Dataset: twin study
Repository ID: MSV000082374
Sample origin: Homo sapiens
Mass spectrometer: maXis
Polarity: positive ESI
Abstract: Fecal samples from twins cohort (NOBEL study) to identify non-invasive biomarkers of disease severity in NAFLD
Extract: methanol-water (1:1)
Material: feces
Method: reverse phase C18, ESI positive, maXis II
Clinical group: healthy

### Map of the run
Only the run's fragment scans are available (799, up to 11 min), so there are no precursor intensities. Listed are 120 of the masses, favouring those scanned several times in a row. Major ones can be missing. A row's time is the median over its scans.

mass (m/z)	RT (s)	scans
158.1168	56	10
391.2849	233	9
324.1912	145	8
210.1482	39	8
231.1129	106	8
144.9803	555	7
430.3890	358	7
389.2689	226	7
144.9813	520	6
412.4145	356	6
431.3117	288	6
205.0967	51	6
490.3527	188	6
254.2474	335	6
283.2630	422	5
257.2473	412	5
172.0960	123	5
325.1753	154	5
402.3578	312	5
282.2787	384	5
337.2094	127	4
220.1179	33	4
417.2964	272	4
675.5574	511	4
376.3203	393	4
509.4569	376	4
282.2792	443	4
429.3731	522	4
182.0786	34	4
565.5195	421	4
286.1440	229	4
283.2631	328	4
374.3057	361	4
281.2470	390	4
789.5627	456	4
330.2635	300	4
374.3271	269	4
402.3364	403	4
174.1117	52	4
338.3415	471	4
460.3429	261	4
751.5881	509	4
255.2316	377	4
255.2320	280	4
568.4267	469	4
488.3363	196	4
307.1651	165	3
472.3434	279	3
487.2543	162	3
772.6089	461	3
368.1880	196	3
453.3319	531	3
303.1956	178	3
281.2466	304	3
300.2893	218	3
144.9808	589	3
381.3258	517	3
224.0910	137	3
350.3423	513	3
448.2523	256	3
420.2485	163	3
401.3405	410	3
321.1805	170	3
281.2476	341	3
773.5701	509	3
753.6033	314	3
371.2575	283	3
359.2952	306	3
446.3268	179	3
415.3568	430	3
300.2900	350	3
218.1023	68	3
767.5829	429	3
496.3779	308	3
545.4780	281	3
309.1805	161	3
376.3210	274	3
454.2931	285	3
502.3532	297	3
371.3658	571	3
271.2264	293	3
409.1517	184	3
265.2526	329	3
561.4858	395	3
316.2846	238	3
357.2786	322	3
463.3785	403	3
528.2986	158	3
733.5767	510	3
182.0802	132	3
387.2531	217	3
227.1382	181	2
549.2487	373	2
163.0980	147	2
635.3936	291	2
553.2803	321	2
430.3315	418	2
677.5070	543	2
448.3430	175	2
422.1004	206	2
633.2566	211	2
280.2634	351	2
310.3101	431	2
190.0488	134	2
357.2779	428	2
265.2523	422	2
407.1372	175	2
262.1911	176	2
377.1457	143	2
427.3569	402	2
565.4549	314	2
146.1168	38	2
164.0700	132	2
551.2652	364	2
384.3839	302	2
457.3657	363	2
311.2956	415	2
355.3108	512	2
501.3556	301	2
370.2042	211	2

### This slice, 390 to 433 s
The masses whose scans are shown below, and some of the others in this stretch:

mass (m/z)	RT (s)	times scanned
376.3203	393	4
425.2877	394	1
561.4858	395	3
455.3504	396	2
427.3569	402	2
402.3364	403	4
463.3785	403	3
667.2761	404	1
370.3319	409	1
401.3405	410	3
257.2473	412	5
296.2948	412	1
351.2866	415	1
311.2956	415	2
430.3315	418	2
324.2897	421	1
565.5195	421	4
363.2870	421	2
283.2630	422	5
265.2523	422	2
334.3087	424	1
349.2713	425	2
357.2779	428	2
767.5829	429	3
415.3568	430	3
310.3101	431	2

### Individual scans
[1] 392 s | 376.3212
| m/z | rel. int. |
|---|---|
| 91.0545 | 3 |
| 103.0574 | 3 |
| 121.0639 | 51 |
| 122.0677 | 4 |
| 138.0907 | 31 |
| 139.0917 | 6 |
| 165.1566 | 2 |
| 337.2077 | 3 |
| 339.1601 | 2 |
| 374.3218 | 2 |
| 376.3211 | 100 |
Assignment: Likely formula C24H41NO2 ([M+H]+, ion C24H42NO2+). This scan alone may not settle the call.
Possible structures for C24H41NO2 [M+H]+ (probability):
- 0.10 CCCCCCCCCCCCCCCC(=O)NCCc1cccc(O)c1 (in silico)
- 0.05 N-[2-(4-hydroxyphenyl)ethyl]hexadecanamide, CCCCCCCCCCCCCCCC(=O)NCCc1ccc(O)cc1
- 0.85 not listed
Peak formulas, by exact mass:
- m/z 91.0545 C7H7+
- m/z 121.0639 C8H9O+
- m/z 138.0907 C8H12NO+
- m/z 376.3211 C24H42NO2+ precursor

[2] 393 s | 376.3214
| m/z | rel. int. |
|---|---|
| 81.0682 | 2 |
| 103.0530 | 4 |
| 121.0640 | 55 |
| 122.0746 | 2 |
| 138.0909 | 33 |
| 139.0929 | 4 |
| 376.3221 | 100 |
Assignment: Candidate ion formulas, none certain: C24H42NO2+, score 0.83. Top candidate: [M+H]+ of C24H41NO2. Under C24H42NO2+: peaks explained: 138.0909 C8H12NO+, 121.0640 C8H9O+, 103.0530 C8H7+.

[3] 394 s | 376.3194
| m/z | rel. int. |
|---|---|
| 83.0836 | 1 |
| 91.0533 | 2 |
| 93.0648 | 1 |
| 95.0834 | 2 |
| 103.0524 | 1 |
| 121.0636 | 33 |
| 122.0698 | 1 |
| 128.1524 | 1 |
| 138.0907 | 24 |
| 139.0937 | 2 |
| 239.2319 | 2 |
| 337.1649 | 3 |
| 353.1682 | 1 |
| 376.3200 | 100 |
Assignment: Likely formula C24H41NO2 ([M+H]+, ion C24H42NO2+). This scan alone may not settle the call.
Possible structures for C24H41NO2 [M+H]+ (probability):
- 0.10 CCCCCCCCCCCCCCCC(=O)NCCc1cccc(O)c1 (in silico)
- 0.05 N-[2-(4-hydroxyphenyl)ethyl]hexadecanamide, CCCCCCCCCCCCCCCC(=O)NCCc1ccc(O)cc1
- 0.85 not listed
Peak formulas, by exact mass:
- m/z 91.0533 C7H7+
- m/z 121.0636 C8H9O+
- m/z 138.0907 C8H12NO+
- m/z 376.3200 C24H42NO2+ precursor

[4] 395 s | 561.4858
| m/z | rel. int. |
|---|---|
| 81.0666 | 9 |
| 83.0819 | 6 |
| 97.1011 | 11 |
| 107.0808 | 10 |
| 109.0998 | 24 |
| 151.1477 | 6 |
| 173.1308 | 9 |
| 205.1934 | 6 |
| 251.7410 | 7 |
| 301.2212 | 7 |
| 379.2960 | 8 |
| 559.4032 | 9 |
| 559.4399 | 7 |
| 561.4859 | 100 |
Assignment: Ion formula probably C36H65O4+.

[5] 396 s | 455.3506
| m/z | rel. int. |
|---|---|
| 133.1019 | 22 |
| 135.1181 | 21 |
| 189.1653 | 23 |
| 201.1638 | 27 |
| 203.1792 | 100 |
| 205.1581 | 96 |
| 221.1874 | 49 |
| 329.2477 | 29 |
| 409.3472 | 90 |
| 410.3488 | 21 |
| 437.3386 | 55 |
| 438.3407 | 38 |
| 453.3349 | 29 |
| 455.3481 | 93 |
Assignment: Likely formula C30H46O3 ([M+H]+, ion C30H47O3+).

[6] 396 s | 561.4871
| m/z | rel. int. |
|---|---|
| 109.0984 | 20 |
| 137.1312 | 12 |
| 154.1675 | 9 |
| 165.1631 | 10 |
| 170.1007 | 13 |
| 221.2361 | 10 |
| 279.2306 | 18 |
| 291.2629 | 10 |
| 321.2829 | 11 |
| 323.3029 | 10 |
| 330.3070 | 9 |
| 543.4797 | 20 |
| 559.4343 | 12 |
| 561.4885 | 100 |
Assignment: By mass alone: 165.1631 C12H21+, 137.1312 C10H17+.

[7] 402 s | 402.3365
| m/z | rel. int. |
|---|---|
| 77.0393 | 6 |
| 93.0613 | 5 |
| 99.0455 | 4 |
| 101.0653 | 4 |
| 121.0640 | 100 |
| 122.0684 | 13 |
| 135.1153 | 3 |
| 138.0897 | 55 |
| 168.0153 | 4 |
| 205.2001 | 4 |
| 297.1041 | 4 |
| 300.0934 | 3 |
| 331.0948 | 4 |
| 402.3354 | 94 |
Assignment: Likely formula C26H43NO2 ([M+H]+, ion C26H44NO2+). This scan alone may not settle the call.
Peak formulas, by exact mass:
- m/z 121.0640 C8H9O+
- m/z 138.0897 C8H12NO+
- m/z 402.3354 C26H44NO2+ precursor

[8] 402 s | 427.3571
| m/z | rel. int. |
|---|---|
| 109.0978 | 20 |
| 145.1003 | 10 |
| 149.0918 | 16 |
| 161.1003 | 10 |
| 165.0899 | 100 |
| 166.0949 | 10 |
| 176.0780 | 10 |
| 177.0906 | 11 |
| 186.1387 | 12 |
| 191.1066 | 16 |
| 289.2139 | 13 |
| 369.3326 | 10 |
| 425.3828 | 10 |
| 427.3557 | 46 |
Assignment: Likely formula C29H46O2 ([M+H]+, ion C29H47O2+).
Possible structures for C29H46O2 [M+H]+ (probability):
- 0.22 CC(C)=CCCC(C)=CCCC(C)CCCC1(C)CCc2c(C)c(O)c(C)c(C)c2O1
- 0.03 C=CC(C(C)CCC=C(C)CCCC(C)C)C1(C)CCc2c(C)c(O)c(C)c(C)c2O1
- 0.75 not listed
Peak formulas, by exact mass:
- m/z 145.1003 C11H13+
- m/z 165.0899 C10H13O2+
- m/z 177.0906 C11H13O2+
- m/z 186.1387 C14H18+•
- m/z 191.1066 C12H15O2+
- m/z 289.2139 C19H29O2+
- m/z 427.3557 C29H47O2+ precursor

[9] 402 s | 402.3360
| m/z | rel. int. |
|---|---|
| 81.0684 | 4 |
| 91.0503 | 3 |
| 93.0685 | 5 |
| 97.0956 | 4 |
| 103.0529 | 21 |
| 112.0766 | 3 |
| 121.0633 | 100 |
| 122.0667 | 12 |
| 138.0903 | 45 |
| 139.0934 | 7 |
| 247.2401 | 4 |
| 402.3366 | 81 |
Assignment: Likely formula C26H43NO2 ([M+H]+, ion C26H44NO2+). This scan alone may not settle the call.
Peak formulas, by exact mass:
- m/z 93.0685 C7H9+
- m/z 103.0529 C8H7+
- m/z 121.0633 C8H9O+
- m/z 138.0903 C8H12NO+
- m/z 402.3366 C26H44NO2+ precursor

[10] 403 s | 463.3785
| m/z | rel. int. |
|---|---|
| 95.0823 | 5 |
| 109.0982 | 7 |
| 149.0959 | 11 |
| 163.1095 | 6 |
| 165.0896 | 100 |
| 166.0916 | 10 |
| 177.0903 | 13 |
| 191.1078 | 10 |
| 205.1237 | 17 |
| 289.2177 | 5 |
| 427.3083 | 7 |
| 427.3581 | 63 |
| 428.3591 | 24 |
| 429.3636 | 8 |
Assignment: Likely formula C29H50O4 ([M+H]+, ion C29H51O4+). This scan alone may not settle the call.
Peak formulas, by exact mass:
- m/z 149.0959 C10H13O+
- m/z 165.0896 C10H13O2+
- m/z 177.0903 C11H13O2+

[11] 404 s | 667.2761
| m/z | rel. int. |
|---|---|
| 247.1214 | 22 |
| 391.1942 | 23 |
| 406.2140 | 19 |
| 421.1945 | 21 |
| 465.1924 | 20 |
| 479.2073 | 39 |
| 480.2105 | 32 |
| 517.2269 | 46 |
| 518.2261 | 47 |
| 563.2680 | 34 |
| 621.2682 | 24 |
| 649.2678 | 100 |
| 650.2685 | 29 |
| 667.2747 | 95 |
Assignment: Ion formula probably C37H39N4O8+.
Peak formulas, by exact mass:
- m/z 247.1214 C17H15N2+
- m/z 391.1942 C19H27N4O5+
- m/z 406.2140 C29H28NO+
- m/z 465.1924 C30H27NO4+•
- m/z 480.2105 C26H30N3O6+
- m/z 517.2269 C25H33N4O8+
- m/z 518.2261 C29H32N3O6+
- m/z 621.2682 C36H37N4O6+ loss of CH2O2
- m/z 667.2747 C37H39N4O8+ precursor

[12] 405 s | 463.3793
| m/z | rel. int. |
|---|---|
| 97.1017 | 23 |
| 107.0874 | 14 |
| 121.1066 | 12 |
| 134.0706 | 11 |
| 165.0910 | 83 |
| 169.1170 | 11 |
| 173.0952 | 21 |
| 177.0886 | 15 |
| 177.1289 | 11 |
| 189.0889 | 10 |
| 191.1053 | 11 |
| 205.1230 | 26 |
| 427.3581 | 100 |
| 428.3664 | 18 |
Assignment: The ion is C29H51O4+. This scan alone may not settle the call.

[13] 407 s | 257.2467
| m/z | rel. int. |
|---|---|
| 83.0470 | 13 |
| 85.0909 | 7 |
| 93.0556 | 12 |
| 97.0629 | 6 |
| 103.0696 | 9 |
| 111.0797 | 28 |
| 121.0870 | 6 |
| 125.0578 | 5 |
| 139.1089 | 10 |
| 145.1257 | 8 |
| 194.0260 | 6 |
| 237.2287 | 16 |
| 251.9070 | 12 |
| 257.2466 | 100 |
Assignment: The ion is C16H33O2+. This scan alone may not settle the call.

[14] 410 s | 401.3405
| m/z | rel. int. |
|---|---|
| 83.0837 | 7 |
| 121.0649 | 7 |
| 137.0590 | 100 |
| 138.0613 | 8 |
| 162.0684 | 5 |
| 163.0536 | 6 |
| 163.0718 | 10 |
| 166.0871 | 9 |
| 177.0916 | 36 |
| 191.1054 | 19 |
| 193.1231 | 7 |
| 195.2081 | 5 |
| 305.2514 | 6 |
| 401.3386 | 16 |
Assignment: Likely formula C27H44O2 ([M+H]+, ion C27H45O2+). This scan alone may not settle the call.
Possible structures for C27H44O2 [M+H]+ (probability):
- 0.16 CC(=CCCC(C)CCCC1(C)CCc2cc(O)cc(C)c2O1)CCCC(C)C
- 0.16 2,8-dimethyl-2-(4,8,12-trimethyltridecyl)chromen-6-ol, Cc1cc(O)cc2c1OC(C)(CCCC(C)CCCC(C)CCCC(C)C)C=C2
- 0.08 CC(=CCCC1(C)CCc2cc(O)cc(C)c2O1)CCCC(C)CCCC(C)C
- 0.05 CC(C)=CCCC(C)CCCC(C)CCCC1(C)CCc2cc(O)cc(C)c2O1
- 0.04 2,8-dimethyl-2-(2,8,12-trimethyltridecyl)chromen-6-ol, Cc1cc(O)cc2c1OC(C)(CC(C)CCCCCC(C)CCCC(C)C)C=C2
- 0.51 not listed
Peak formulas, by exact mass:
- m/z 121.0649 C8H9O+
- m/z 137.0590 C8H9O2+
- m/z 191.1054 C12H15O2+
- m/z 401.3386 C27H45O2+ precursor

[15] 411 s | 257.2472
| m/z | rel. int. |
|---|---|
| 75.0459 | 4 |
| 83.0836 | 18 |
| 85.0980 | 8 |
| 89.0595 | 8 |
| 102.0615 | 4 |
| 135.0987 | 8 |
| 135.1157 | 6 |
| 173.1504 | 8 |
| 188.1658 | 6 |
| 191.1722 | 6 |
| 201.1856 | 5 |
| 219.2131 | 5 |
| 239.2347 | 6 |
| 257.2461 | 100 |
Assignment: The ion is C16H33O2+.

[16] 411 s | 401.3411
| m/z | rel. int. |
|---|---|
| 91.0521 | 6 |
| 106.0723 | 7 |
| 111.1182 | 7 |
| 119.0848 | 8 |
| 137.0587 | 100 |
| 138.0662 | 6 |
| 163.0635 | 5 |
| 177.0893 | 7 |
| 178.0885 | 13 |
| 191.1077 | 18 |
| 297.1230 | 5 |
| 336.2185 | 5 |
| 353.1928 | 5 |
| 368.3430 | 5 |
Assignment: Ion formula probably C27H45O2+.
Possible structures for C27H44O2 [M+H]+ (probability):
- 0.08 2,8-dimethyl-2-(4,8,12-trimethyltridecyl)chromen-6-ol, Cc1cc(O)cc2c1OC(C)(CCCC(C)CCCC(C)CCCC(C)C)C=C2
- 0.05 CC(=CCCC(C)CCCC1(C)CCc2cc(O)cc(C)c2O1)CCCC(C)C
- 0.87 not listed
Peak formulas, by exact mass:
- m/z 119.0848 C9H11+
- m/z 137.0587 C8H9O2+
- m/z 177.0893 C11H13O2+

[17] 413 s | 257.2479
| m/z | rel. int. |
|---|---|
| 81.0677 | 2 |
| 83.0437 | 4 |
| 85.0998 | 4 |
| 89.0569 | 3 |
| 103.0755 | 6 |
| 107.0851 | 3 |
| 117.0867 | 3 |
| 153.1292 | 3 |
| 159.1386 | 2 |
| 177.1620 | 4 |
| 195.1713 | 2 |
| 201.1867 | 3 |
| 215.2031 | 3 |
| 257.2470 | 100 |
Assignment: Ion formula probably C16H33O2+.

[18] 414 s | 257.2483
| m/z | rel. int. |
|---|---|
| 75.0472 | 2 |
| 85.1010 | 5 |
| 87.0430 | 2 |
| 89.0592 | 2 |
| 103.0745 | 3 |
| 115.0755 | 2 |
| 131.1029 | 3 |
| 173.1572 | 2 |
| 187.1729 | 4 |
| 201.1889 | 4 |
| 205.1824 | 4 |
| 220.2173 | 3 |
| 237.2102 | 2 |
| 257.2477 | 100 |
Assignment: The ion is C16H33O2+. This scan alone may not settle the call.

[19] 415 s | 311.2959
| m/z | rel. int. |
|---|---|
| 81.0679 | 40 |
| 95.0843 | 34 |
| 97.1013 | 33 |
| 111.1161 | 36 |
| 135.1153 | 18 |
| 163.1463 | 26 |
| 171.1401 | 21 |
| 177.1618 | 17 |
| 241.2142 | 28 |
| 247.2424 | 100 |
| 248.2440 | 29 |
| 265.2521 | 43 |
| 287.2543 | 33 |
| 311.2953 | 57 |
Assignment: Neutral losses: C2H6O to 265.2521. By mass alone: 111.1161 C8H15+, 97.1013 C7H13+.

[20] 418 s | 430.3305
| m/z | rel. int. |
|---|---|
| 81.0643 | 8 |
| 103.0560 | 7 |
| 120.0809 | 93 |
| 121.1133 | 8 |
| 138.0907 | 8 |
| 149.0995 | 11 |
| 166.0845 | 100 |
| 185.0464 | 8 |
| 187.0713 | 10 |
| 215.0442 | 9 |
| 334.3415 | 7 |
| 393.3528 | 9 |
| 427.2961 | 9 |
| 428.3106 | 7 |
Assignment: The ion is C27H44NO3+. This scan alone may not settle the call.
Peak formulas, by exact mass:
- m/z 120.0809 C8H10N+
- m/z 138.0907 C8H12NO+
- m/z 166.0845 C9H12NO2+

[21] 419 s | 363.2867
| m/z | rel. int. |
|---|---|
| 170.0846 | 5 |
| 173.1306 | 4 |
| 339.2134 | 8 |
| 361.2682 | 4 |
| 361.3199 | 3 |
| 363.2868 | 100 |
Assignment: The ion is C21H40NaO3+. This ion alone may not settle the call.

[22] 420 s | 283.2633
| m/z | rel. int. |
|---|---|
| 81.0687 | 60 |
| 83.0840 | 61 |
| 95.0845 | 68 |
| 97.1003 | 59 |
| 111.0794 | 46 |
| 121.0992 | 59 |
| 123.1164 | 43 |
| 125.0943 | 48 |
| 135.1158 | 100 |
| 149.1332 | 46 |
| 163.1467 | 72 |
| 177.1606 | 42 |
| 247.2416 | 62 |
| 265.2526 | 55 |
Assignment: The ion is C18H35O2+. This scan alone may not settle the call.

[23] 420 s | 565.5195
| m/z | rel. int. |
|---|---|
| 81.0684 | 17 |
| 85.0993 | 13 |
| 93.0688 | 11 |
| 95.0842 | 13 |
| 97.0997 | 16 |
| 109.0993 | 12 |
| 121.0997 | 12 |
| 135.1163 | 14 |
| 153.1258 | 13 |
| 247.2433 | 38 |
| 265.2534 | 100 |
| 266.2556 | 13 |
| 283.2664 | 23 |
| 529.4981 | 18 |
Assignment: The ion is C36H69O4+. This scan alone may not settle the call.

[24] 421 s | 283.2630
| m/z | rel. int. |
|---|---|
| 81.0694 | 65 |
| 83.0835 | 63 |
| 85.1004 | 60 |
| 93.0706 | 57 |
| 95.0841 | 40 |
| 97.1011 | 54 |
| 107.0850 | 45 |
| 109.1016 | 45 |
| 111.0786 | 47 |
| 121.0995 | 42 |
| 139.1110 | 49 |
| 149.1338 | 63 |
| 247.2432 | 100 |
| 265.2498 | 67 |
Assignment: The ion is C18H35O2+. This scan alone may not settle the call.

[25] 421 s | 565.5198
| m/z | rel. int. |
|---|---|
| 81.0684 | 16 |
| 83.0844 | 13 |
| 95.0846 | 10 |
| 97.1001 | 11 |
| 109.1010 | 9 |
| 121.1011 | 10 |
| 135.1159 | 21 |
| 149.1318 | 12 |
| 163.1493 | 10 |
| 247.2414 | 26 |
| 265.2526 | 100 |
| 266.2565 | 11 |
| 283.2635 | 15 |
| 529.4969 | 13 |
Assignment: The ion is C36H69O4+. This scan alone may not settle the call.

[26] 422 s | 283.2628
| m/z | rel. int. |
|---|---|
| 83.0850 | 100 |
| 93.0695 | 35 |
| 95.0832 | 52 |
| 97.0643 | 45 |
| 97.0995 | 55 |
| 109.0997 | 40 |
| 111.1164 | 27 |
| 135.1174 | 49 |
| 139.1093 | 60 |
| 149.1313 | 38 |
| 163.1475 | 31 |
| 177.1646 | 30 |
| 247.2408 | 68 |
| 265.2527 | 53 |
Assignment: The ion is C18H35O2+. This scan alone may not settle the call.

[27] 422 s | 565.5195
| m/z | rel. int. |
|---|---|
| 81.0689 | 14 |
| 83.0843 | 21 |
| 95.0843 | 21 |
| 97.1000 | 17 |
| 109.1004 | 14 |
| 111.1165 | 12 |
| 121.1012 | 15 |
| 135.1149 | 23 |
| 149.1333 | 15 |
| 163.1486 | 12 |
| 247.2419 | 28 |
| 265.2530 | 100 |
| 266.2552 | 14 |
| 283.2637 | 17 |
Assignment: The ion is C36H69O4+. This scan alone may not settle the call.

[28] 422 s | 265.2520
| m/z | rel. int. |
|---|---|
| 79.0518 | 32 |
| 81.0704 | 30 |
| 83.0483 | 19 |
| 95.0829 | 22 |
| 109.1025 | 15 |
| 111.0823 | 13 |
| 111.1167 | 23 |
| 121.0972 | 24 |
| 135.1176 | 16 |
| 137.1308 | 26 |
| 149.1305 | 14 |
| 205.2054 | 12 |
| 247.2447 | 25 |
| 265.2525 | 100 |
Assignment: The ion is C18H33O+.

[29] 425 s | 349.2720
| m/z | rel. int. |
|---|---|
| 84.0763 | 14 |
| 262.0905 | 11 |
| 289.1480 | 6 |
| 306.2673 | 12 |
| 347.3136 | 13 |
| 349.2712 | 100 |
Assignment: Ion formula probably C20H38NaO3+. This ion alone may not settle the call.

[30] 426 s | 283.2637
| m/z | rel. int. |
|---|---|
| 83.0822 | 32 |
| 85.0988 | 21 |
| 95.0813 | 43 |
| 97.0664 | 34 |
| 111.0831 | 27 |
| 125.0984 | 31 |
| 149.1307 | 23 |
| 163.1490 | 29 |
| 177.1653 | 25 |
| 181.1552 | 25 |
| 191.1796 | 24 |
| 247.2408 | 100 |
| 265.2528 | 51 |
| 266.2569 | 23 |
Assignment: The ion is C18H35O2+. Much of the strong signal is not assigned to this ion.

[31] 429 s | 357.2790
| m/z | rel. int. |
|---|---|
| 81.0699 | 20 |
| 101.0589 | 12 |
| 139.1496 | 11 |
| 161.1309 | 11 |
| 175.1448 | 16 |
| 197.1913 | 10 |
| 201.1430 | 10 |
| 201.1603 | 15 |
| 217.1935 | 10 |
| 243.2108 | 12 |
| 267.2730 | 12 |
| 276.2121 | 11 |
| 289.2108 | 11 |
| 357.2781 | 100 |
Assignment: The ion is C24H37O2+. This scan alone may not settle the call.

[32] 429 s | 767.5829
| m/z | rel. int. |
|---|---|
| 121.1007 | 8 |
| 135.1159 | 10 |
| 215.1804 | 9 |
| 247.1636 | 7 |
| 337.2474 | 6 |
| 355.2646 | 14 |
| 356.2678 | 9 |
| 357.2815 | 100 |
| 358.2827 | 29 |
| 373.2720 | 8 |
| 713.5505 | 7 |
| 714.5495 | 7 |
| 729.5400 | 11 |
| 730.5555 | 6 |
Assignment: The ion is C48H79O7+. This scan alone may not settle the call.

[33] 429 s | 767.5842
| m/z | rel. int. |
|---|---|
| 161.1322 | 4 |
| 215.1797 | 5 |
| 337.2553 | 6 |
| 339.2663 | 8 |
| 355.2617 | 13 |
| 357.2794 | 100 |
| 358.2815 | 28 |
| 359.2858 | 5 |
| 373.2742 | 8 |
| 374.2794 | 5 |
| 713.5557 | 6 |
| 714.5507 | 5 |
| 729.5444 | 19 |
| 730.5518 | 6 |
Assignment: Ion formula probably C48H79O7+. This scan alone may not settle the call.

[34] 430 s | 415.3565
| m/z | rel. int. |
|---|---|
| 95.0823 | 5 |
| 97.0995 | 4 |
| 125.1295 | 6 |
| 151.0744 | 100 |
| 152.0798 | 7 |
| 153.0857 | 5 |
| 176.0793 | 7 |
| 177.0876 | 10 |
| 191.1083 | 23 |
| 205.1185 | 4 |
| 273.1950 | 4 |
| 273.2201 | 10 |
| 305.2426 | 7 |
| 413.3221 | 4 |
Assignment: Ion formula probably C28H47O2+. This scan alone may not settle the call.
Possible structures for C28H46O2 [M+H]+ (probability):
- 0.10 dehydro-gamma-tocopherol, Cc1c(O)cc2c(c1C)OC(C)(CCCC(C)CCCC(C)CCCC(C)C)C=C2
- 0.06 CC(=CCCC1(C)CCc2cc(O)c(C)c(C)c2O1)CCCC(C)CCCC(C)C
- 0.06 CC(C)=CCCC(C)CCCC(C)CCCC1(C)CCc2cc(O)c(C)c(C)c2O1
- 0.04 CC(=CCCC(C)CCCC1(C)CCc2c(C)c(O)cc(C)c2O1)CCCC(C)C
- 0.04 CC(=CCCC(C)CCCC1(C)CCc2cc(O)c(C)c(C)c2O1)CCCC(C)C
- 0.70 not listed
Peak formulas, by exact mass:
- m/z 151.0744 C9H11O2+
- m/z 273.2201 C19H29O+

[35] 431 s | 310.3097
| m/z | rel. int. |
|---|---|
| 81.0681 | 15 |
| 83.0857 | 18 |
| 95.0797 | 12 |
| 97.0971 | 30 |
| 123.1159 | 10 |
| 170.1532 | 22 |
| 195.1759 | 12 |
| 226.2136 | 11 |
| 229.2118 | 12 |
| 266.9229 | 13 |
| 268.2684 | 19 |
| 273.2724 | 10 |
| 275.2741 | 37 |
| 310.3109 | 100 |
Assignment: By mass alone: 170.1532 C10H20NO+, 123.1159 C9H15+, 83.0857 C6H11+.

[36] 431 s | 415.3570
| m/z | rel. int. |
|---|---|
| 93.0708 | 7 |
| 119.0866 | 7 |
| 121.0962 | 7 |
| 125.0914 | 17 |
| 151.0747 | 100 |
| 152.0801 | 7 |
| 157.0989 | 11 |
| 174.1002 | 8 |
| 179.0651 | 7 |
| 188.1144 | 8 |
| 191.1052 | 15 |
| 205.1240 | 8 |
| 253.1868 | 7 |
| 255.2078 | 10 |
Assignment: Ion formula probably C28H47O2+.
Possible structures for C28H46O2 [M+H]+ (probability):
- 0.07 CC(C)=CCCC(C)CCCC(C)CCCC1(C)CCc2cc(O)c(C)c(C)c2O1
- 0.07 CC(=CCCC1(C)CCc2cc(O)c(C)c(C)c2O1)CCCC(C)CCCC(C)C
- 0.05 CC(C)=CCCC(C)CCCC(C)CCCC1(C)CCc2c(C)c(O)cc(C)c2O1
- 0.04 CC(=CCCC(C)CCCC1(C)CCc2cc(O)c(C)c(C)c2O1)CCCC(C)C
- 0.77 not listed
Peak formulas, by exact mass:
- m/z 151.0747 C9H11O2+
- m/z 191.1052 C12H15O2+

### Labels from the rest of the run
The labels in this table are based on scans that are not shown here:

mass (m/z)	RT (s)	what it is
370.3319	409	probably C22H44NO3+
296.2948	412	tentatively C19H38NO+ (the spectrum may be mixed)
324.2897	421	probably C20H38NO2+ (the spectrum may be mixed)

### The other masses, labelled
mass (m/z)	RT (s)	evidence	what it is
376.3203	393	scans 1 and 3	probably C24H41NO2 [M+H]+
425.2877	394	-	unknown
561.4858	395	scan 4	tentatively C36H65O4+
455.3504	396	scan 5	probably C30H46O3 [M+H]+
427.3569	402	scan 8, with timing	probably [M+H-2H2O]+ of the molecule that gives 463.3785 (C29H50O4)
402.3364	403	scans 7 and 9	probably C26H43NO2 [M+H]+
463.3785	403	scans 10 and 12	probably C29H50O4 [M+H]+
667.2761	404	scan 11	tentatively C37H39N4O8+
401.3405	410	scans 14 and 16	probably C27H44O2 [M+H]+
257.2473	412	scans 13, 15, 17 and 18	probably C16H33O2+
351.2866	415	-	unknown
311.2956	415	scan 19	unknown
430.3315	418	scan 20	probably C27H44NO3+
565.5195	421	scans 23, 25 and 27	probably C36H69O4+
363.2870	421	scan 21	probably C21H40NaO3+
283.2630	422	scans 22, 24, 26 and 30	probably C18H35O2+
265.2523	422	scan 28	probably C18H33O+
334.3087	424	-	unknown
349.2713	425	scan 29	tentatively C20H38NaO3+
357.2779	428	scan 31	probably C24H37O2+
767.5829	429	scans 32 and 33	probably C48H79O7+
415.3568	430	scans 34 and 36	tentatively C28H47O2+
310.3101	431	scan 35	unknown

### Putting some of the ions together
- At 403 s, 2 masses probably come from one molecule, C29H50O4: 463.3785 [M+H]+ and 427.3569 [M+H-2H2O]+.